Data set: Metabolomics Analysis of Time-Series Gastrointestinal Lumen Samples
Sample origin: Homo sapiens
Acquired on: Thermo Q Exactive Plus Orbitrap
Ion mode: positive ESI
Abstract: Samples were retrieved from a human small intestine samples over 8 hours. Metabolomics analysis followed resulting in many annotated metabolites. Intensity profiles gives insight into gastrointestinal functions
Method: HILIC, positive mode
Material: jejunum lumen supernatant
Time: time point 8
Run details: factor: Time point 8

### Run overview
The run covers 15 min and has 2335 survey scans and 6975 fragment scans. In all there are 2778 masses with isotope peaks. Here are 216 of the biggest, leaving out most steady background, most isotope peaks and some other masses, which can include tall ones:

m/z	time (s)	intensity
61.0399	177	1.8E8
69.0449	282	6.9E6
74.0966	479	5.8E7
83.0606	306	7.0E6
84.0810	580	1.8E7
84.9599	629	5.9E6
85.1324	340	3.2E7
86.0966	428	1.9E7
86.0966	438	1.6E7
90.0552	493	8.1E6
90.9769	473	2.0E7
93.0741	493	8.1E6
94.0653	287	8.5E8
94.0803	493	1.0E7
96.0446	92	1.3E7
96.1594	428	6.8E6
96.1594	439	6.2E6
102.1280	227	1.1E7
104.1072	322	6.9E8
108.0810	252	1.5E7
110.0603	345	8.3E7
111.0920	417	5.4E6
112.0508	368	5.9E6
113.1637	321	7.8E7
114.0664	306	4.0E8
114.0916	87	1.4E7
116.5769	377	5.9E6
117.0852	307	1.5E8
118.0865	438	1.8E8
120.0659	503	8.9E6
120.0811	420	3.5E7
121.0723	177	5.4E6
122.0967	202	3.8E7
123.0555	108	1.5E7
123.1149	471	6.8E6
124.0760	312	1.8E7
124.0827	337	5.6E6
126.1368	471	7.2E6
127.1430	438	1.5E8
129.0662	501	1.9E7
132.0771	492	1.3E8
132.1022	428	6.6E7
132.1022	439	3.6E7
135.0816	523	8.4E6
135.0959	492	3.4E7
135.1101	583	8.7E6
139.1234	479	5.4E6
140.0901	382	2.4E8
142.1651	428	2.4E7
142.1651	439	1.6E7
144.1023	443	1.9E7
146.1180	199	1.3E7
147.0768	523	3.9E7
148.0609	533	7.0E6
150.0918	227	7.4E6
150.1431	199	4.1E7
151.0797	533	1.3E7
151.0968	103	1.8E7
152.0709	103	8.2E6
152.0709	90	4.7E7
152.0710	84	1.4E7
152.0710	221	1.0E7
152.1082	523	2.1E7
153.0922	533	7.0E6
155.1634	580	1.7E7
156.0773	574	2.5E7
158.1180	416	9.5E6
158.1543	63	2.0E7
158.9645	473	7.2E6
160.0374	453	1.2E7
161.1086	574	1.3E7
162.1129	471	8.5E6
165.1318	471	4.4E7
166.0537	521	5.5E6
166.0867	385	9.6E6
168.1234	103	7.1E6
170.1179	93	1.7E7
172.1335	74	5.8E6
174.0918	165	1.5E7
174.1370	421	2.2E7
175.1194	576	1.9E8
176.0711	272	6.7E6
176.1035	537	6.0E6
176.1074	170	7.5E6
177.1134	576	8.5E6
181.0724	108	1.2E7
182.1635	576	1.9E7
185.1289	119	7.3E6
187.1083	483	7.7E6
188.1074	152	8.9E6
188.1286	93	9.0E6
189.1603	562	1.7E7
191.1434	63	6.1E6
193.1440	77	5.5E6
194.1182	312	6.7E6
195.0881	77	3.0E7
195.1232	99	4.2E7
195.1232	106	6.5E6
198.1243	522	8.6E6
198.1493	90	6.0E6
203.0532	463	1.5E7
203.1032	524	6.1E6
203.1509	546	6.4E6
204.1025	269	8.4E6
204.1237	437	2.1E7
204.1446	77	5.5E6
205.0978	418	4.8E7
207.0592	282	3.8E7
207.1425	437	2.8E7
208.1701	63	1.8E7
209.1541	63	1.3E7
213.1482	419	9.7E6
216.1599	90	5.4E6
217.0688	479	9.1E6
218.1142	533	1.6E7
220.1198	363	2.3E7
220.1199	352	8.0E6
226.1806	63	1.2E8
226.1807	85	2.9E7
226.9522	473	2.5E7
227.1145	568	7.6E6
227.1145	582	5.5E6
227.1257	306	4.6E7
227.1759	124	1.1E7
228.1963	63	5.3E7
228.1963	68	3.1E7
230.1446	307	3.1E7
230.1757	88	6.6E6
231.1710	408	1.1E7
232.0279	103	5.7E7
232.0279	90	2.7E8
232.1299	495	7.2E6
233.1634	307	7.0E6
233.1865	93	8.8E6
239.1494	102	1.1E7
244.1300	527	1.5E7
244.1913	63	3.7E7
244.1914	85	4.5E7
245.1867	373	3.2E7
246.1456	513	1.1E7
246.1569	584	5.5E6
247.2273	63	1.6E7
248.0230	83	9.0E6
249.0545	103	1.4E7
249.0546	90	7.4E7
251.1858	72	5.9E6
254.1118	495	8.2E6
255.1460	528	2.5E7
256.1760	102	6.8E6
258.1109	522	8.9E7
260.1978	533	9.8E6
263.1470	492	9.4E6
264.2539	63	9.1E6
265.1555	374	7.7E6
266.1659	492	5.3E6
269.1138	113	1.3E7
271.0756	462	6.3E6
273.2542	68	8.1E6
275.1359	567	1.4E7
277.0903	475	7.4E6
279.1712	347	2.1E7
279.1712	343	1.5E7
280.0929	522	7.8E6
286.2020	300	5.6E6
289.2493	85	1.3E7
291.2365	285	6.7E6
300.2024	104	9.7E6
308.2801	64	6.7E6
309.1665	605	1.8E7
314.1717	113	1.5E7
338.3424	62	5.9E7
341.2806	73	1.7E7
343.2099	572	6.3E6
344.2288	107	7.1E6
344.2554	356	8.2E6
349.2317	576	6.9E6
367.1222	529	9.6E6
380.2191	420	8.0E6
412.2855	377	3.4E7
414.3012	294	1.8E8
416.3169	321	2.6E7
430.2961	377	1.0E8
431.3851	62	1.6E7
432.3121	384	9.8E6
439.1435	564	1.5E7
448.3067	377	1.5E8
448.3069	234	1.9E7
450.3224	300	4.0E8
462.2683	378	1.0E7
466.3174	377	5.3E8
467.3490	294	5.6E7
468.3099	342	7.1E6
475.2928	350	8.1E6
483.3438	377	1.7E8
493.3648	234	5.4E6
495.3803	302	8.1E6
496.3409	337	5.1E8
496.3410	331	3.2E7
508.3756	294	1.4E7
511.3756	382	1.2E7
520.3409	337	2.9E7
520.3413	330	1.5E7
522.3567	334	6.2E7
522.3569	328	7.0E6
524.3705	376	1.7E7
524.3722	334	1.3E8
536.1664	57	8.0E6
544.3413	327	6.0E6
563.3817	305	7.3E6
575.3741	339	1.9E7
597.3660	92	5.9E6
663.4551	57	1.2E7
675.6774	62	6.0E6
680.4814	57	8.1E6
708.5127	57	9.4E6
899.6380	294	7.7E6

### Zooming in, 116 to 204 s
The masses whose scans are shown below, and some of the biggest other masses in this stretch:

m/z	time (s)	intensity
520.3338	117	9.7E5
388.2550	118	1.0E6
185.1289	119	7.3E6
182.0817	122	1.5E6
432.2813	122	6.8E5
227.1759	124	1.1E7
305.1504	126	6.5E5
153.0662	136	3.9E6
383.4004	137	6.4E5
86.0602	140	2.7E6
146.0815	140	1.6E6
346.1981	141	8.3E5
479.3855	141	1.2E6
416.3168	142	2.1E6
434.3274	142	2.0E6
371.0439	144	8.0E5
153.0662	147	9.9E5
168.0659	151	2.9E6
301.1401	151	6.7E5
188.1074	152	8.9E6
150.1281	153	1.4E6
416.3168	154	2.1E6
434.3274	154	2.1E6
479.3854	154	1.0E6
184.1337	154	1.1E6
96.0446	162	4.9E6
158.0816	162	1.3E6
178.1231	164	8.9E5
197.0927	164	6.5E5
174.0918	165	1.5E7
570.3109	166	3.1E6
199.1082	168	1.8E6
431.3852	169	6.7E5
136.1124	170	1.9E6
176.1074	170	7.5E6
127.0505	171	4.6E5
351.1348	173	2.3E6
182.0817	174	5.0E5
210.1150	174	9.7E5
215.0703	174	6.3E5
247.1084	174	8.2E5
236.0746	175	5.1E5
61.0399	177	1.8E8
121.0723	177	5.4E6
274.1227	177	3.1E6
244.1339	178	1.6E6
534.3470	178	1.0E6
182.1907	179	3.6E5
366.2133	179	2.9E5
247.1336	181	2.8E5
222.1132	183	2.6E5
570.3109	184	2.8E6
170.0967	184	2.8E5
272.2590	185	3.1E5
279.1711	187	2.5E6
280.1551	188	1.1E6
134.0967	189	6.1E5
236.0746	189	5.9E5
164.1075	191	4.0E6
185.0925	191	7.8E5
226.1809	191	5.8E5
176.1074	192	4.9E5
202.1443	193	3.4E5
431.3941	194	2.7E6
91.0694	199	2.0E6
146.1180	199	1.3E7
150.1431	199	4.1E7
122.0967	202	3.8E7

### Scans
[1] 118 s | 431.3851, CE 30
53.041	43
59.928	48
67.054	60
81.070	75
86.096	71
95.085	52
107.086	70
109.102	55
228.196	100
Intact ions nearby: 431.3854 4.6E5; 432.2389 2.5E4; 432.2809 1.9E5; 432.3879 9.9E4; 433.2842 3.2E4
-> Best ion formula, uncertain: C24H51N2O4+. A better scan would help confirm this.

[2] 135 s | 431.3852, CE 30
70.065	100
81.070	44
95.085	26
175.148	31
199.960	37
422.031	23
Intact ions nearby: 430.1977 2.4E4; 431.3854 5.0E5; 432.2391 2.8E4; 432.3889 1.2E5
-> By mass alone: 95.085 C7H11+, 81.070 C6H9+, 70.065 C4H8N+. Often a marker: 70.065 (proline immonium); isomers are possible.

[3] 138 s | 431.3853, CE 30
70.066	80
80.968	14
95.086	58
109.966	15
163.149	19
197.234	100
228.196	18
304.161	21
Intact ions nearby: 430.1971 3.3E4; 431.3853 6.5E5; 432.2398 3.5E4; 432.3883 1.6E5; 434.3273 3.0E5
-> By mass alone: 163.149 C12H19+, 95.086 C7H11+, 70.066 C4H8N+. Often a marker: 70.066 (proline immonium); isomers are possible.

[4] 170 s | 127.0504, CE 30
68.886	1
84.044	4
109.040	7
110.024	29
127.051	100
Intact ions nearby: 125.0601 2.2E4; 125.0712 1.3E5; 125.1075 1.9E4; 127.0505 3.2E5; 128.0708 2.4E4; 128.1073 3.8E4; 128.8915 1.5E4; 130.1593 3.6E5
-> Assigned product ions: 110.024 C5H4NO2+, 109.040 C5H5N2O+, 84.044 C4H6NO+. Likely formula C5H6N2O2 ([M+H]+, ion C5H7N2O2+).
Chance of each structure for C5H6N2O2 [M+H]+:
- 32% Thymine, Cc1cnc(O)nc1O
- 7% 6-methyl-1H-pyrimidine-2,4-dione, Cc1cc(=O)[nH]c(=O)[nH]1
- 61% none of these

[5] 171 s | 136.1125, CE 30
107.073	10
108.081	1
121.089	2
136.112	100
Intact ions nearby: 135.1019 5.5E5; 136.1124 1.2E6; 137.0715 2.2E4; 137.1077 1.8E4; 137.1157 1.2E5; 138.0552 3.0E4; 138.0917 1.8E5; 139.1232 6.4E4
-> Composition C9H14N+; not identified further.

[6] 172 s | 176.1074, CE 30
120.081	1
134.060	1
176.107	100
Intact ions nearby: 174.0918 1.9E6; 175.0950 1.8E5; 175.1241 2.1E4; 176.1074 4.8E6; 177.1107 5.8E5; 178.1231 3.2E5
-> Assigned product ions: 134.060 C8H8NO+, 120.081 C8H10N+. Composition C11H14NO+; not identified further.

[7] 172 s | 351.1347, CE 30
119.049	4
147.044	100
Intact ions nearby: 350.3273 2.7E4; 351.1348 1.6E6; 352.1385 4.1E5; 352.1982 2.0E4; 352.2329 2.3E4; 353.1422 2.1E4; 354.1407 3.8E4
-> Likely formula C20H18N2O4 ([M+H]+, ion C20H19N2O4+).
Chance of each structure for C20H18N2O4 [M+H]+:
- 38% O=C(C=Cc1ccc(O)cc1)NC(Cc1c[nH]c2ccccc12)C(=O)O
- 62% none of these

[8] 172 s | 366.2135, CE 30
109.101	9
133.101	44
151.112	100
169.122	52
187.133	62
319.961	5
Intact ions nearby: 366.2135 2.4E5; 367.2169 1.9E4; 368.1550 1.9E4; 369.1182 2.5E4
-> Fragments: 187.133 C10H19O3+, 169.122 C10H17O2+, 151.112 C10H15O+, 133.101 C10H13+. Likely formula C16H28O8 ([M+NH4]+, ion C16H32NO8+).

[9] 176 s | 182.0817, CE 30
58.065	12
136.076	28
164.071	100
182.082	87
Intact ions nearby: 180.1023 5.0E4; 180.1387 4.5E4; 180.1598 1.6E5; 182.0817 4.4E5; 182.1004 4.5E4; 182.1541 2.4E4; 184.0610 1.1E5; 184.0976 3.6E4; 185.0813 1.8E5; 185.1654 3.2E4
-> Fragments: 164.071 C9H10NO2+, 136.076 C8H10NO+. Composition C9H12NO3+; not identified further. May be an in-source fragment.

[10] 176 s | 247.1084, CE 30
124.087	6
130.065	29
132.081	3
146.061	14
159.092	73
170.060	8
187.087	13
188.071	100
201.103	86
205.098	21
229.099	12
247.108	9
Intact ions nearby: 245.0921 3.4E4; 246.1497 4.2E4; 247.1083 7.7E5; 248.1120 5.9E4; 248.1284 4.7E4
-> The precursor loses CH2O2 (formic acid (or H2O + CO)) to 201.103. Diagnostic: 159.092 tryptophan immonium. C13H14N2O3, seen as [M+H]+. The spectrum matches N-Acetyltryptophan, CC(O)=NC(Cc1c[nH]c2ccccc12)C(=O)O (MSI level 2).

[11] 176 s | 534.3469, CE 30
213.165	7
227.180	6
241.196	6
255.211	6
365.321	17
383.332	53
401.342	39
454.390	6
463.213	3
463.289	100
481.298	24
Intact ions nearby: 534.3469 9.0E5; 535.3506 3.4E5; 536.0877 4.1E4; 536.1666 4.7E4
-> Fragments: 481.298 C27H45O5S+, 463.289 C27H43O4S+. Likely formula C27H48O7S ([M+NH4]+, ion C27H52NO7S+). Likely class: Steroids and steroid derivatives.
Chance of each structure for C27H48O7S [M+NH4]+:
- 13% CC(CCCC(C)C1CCC2C3C(O)CC4CC(O)CCC4(C)C3CC(O)C12C)COS(=O)(=O)O (in silico)
- 87% none of these

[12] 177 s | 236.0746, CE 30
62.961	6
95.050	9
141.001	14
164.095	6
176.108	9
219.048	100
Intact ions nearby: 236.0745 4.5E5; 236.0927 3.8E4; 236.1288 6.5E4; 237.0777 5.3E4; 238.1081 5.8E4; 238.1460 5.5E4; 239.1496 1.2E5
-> Assigned ions: 219.048 C12H11O2S+, 176.108 C11H14NO+, 141.001 C6H5O2S+, 95.050 C6H7O+. C12H10O2S, seen as [M+NH4]+; assigned to Diphenylsulfone, O=S(=O)(c1ccccc1)c1ccccc1.
Chance of each structure for C12H10O2S [M+NH4]+:
- 94% Diphenylsulfone, O=S(=O)(c1ccccc1)c1ccccc1
- 6% none of these

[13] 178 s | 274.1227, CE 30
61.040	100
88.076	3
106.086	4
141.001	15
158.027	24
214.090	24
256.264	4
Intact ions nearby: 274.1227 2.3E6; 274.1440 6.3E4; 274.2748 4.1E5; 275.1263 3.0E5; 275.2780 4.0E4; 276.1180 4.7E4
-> Formula C11H19N3O3S ([M+H]+), rings plus double bonds: 4. No structure assigned.

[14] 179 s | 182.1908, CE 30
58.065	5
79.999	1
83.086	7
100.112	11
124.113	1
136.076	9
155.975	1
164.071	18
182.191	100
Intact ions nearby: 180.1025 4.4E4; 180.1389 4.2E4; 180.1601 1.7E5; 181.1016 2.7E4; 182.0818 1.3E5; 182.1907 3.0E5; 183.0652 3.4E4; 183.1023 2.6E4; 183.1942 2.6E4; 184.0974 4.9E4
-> Composition C12H24N+; not identified further.

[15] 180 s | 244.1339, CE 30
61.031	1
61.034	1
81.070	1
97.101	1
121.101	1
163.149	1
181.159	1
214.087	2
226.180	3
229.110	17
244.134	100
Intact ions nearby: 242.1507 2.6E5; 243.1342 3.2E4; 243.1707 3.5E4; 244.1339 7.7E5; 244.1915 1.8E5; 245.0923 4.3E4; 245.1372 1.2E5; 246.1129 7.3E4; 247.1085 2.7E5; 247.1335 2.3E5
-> Likely formula C15H17NO2 ([M+H]+, ion C15H18NO2+).
Chance of each structure for C15H17NO2 [M+H]+:
- 17% 4-methoxy-N-(4-methoxyphenyl)-N-methylaniline, COc1ccc(N(C)c2ccc(OC)cc2)cc1
- 5% 5,8-dimethoxy-1,2,3,4-tetrahydroacridine, COc1ccc(OC)c2nc3c(cc12)CCCC3
- 78% none of these

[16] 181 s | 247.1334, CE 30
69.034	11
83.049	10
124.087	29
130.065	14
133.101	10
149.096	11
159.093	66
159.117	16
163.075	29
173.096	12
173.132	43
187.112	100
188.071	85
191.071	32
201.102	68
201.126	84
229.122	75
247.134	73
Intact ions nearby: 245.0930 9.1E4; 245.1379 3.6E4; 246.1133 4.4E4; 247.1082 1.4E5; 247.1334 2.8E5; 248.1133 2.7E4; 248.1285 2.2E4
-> Peaks explained: 229.122 C15H17O2+, 187.112 C13H15O+, 173.132 C13H17+. Composition C15H19O3+; not identified further.

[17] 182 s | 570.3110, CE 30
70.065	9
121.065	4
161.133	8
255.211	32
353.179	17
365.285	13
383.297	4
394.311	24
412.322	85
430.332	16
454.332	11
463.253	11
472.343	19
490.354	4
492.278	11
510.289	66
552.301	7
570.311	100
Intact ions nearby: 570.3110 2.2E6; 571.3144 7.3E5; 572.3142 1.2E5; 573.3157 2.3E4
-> Peaks explained: 510.289 C27H44NO6S+, 472.343 C29H46NO4+, 412.322 C27H42NO2+, 394.311 C27H40NO+, 353.179 C19H29O4S+, 255.211 C19H27+. Likely formula C29H47NO8S ([M+H]+, ion C29H48NO8S+).

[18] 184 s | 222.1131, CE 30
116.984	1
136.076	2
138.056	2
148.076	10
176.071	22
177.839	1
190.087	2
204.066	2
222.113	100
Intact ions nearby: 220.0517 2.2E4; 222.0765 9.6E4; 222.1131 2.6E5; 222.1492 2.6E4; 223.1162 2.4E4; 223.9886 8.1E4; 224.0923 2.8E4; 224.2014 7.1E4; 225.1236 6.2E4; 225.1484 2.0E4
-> Peaks explained: 176.071 C10H10NO2+, 148.076 C9H10NO+. Best ion formula, uncertain: C12H16NO3+.

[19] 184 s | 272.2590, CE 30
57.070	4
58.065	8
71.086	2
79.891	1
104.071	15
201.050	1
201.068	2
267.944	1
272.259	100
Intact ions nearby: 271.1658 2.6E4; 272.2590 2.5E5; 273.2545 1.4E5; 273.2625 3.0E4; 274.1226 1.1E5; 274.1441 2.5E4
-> Assigned ions: 104.071 C4H10NO2+, 71.086 C5H11+, 58.065 C3H8N+, 57.070 C4H9+. [M+H]+ of C16H33NO2; probably 2-(Dodecyldimethylammonio)acetate, CCCCCCCCCCCC[N+](C)(C)CC(=O)[O-] or a near isomer.

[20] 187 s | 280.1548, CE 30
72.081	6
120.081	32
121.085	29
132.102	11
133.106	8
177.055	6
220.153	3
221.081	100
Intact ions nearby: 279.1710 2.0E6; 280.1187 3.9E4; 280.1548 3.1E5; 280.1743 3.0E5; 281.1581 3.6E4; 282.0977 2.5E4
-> Peaks explained: 221.081 C12H13O4+, 177.055 C10H9O3+, 132.102 C6H14NO2+, 120.081 C8H10N+. Likely formula C15H22NO4 ([M]+, ion C15H22NO4+). Likely class: Cinnamic acids and derivatives.
Chance of each structure for C15H22NO4 [M]+:
- 46% Feruloylcholine, COc1cc(C=CC(=O)OCC[N+](C)(C)C)ccc1O
- 54% none of these

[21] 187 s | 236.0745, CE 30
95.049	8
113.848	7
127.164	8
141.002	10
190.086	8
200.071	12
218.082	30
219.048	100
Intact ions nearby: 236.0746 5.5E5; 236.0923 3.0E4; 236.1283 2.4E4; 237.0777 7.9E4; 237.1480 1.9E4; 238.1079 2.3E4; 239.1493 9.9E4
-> Best ion formula, uncertain: C12H14NO2S+. A better scan would help confirm this.

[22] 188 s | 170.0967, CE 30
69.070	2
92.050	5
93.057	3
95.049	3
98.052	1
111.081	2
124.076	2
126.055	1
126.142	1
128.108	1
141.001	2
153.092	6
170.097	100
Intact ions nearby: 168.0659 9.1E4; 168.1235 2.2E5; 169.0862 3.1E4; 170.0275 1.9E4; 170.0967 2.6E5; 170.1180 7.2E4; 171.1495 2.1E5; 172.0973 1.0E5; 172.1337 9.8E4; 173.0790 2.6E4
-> Composition C12H12N+; not identified further.

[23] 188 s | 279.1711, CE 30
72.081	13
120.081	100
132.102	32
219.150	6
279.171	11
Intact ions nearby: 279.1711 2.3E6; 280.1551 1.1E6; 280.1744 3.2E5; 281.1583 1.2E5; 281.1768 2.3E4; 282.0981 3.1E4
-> Peaks explained: 219.150 C13H19N2O+, 132.102 C6H14NO2+, 120.081 C8H10N+, 72.081 C4H10N+. Likely formula C15H22N2O3 ([M+H]+, ion C15H23N2O3+).
Chance of each structure for C15H22N2O3 [M+H]+:
- 14% COC(=O)C(NC(=O)C(N)Cc1ccccc1)C(C)C (in silico)
- 86% none of these

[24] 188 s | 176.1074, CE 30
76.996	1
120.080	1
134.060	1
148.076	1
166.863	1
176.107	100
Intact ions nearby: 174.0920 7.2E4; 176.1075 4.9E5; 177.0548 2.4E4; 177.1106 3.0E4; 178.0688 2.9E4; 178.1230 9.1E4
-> Assigned ions: 148.076 C9H10NO+, 134.060 C8H8NO+, 120.080 C8H10N+. Best ion formula, uncertain: C11H14NO+.
Chance of each structure for C11H13NO [M+H]+:
- 8% 4-ethoxy-6,7-dihydroquinoline, CCOc1ccnc2c1=CCCC=2
- 6% C=CCc1cnc(O)c2c1CCC2 (in silico)
- 86% none of these

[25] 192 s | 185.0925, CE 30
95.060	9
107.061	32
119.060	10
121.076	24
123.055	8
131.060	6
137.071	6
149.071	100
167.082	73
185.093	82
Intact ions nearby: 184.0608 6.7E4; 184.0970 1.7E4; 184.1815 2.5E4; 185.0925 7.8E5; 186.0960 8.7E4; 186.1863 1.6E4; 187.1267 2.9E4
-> Fragments: 167.082 C8H11N2O2+, 149.071 C8H9N2O+. Likely formula C8H12N2O3 ([M+H]+, ion C8H13N2O3+). Likely class: Diazines.
Chance of each structure for C8H12N2O3 [M+H]+:
- 19% 4-pyrazin-2-ylbutane-1,2,3-triol, OCC(O)C(O)Cc1cnccn1
- 18% 3-[3-(hydroxymethyl)pyrazin-2-yl]propane-1,2-diol, OCc1nccnc1CC(O)CO
- 63% none of these

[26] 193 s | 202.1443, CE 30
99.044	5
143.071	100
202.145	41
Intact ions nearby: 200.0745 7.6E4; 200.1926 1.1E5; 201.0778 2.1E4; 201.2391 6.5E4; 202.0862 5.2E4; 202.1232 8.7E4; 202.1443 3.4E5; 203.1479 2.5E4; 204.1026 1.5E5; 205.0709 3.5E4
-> Composition C10H20NO3+; not identified further.
Chance of each structure for C10H20NO3 [M]+:
- 35% trimethyl-[2-(4-oxopentanoyloxy)ethyl]azanium, CC(=O)CCC(=O)OCC[N+](C)(C)C
- 65% none of these

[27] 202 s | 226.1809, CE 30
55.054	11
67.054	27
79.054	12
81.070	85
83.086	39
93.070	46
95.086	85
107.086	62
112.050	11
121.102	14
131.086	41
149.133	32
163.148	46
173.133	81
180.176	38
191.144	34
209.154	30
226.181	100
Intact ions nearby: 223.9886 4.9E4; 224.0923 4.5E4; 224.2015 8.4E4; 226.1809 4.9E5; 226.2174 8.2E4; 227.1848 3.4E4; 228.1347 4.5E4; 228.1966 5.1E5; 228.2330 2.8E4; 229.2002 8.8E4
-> Composition C13H24NO2+; not identified further.

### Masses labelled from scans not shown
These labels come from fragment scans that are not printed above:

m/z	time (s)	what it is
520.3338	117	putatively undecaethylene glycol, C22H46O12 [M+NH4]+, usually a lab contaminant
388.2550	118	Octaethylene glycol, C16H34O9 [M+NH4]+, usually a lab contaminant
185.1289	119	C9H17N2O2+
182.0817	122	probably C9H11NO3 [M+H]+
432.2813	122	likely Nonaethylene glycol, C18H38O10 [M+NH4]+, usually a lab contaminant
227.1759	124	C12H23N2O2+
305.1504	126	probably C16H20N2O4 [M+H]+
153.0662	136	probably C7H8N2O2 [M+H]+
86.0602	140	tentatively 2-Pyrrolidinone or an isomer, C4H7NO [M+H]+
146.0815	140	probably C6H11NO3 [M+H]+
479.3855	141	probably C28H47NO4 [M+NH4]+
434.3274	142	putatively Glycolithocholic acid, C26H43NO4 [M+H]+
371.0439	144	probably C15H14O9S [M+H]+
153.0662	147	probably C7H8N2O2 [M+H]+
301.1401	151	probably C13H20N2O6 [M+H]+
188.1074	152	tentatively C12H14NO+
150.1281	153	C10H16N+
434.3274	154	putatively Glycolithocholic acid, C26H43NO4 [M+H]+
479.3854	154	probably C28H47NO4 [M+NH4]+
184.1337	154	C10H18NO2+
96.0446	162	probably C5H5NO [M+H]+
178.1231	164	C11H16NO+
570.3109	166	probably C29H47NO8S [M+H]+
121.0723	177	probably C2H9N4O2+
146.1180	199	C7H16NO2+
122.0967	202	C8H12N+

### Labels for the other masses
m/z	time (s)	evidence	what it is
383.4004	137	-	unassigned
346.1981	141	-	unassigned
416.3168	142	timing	probably [M+H-H2O]+ of the molecule that gives 434.3274 (putatively Glycolithocholic acid)
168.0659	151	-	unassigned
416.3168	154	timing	probably [M+H-H2O]+ of the molecule that gives 434.3274 (putatively Glycolithocholic acid)
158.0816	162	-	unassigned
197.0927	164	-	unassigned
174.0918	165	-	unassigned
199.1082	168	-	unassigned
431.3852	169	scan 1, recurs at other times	tentatively C24H51N2O4+ (perhaps background, or a peak's tail)
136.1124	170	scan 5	C9H14N+
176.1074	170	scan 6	C11H14NO+
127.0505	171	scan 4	probably C5H6N2O2 [M+H]+
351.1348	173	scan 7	probably C20H18N2O4 [M+H]+
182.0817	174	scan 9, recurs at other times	C9H12NO3+ (perhaps background, or a peak's tail)
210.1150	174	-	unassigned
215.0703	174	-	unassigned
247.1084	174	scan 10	putatively N-Acetyltryptophan, C13H14N2O3 [M+H]+
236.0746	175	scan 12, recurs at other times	Diphenylsulfone, C12H10O2S [M+NH4]+, usually a lab contaminant (perhaps background, or a peak's tail)
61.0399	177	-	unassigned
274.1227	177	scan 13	probably C11H19N3O3S [M+H]+
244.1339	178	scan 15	probably C15H17NO2 [M+H]+
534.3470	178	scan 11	probably C27H48O7S [M+NH4]+
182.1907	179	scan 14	probably C12H24N+
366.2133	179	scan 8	probably C16H28O8 [M+NH4]+
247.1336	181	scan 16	probably C15H19O3+
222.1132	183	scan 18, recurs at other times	tentatively C12H16NO3+ (perhaps background, or a peak's tail)
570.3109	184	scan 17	probably C29H47NO8S [M+H]+
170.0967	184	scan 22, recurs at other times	probably C12H12N+ (perhaps background, or a peak's tail)
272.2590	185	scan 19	likely 2-(Dodecyldimethylammonio)acetate or an isomer, C16H33NO2 [M+H]+, usually a lab contaminant
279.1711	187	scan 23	probably C15H22N2O3 [M+H]+
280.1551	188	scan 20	probably C15H22NO4 [M]+
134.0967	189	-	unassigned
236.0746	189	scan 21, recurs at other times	tentatively C12H14NO2S+ (perhaps background, or a peak's tail)
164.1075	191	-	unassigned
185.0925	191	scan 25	probably C8H12N2O3 [M+H]+
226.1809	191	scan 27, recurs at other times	C13H24NO2+ (perhaps background, or a peak's tail)
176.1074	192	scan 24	tentatively C11H14NO+
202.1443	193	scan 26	C10H20NO3+
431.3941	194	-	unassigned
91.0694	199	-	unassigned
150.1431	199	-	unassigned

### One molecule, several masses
- At 142 s, 2 masses probably come from one molecule, putatively Glycolithocholic acid (C26H43NO4): 434.3274 [M+H]+ and 416.3168 [M+H-H2O]+.
- At 154 s, 2 masses probably come from one molecule, putatively Glycolithocholic acid (C26H43NO4): 434.3274 [M+H]+ and 416.3168 [M+H-H2O]+.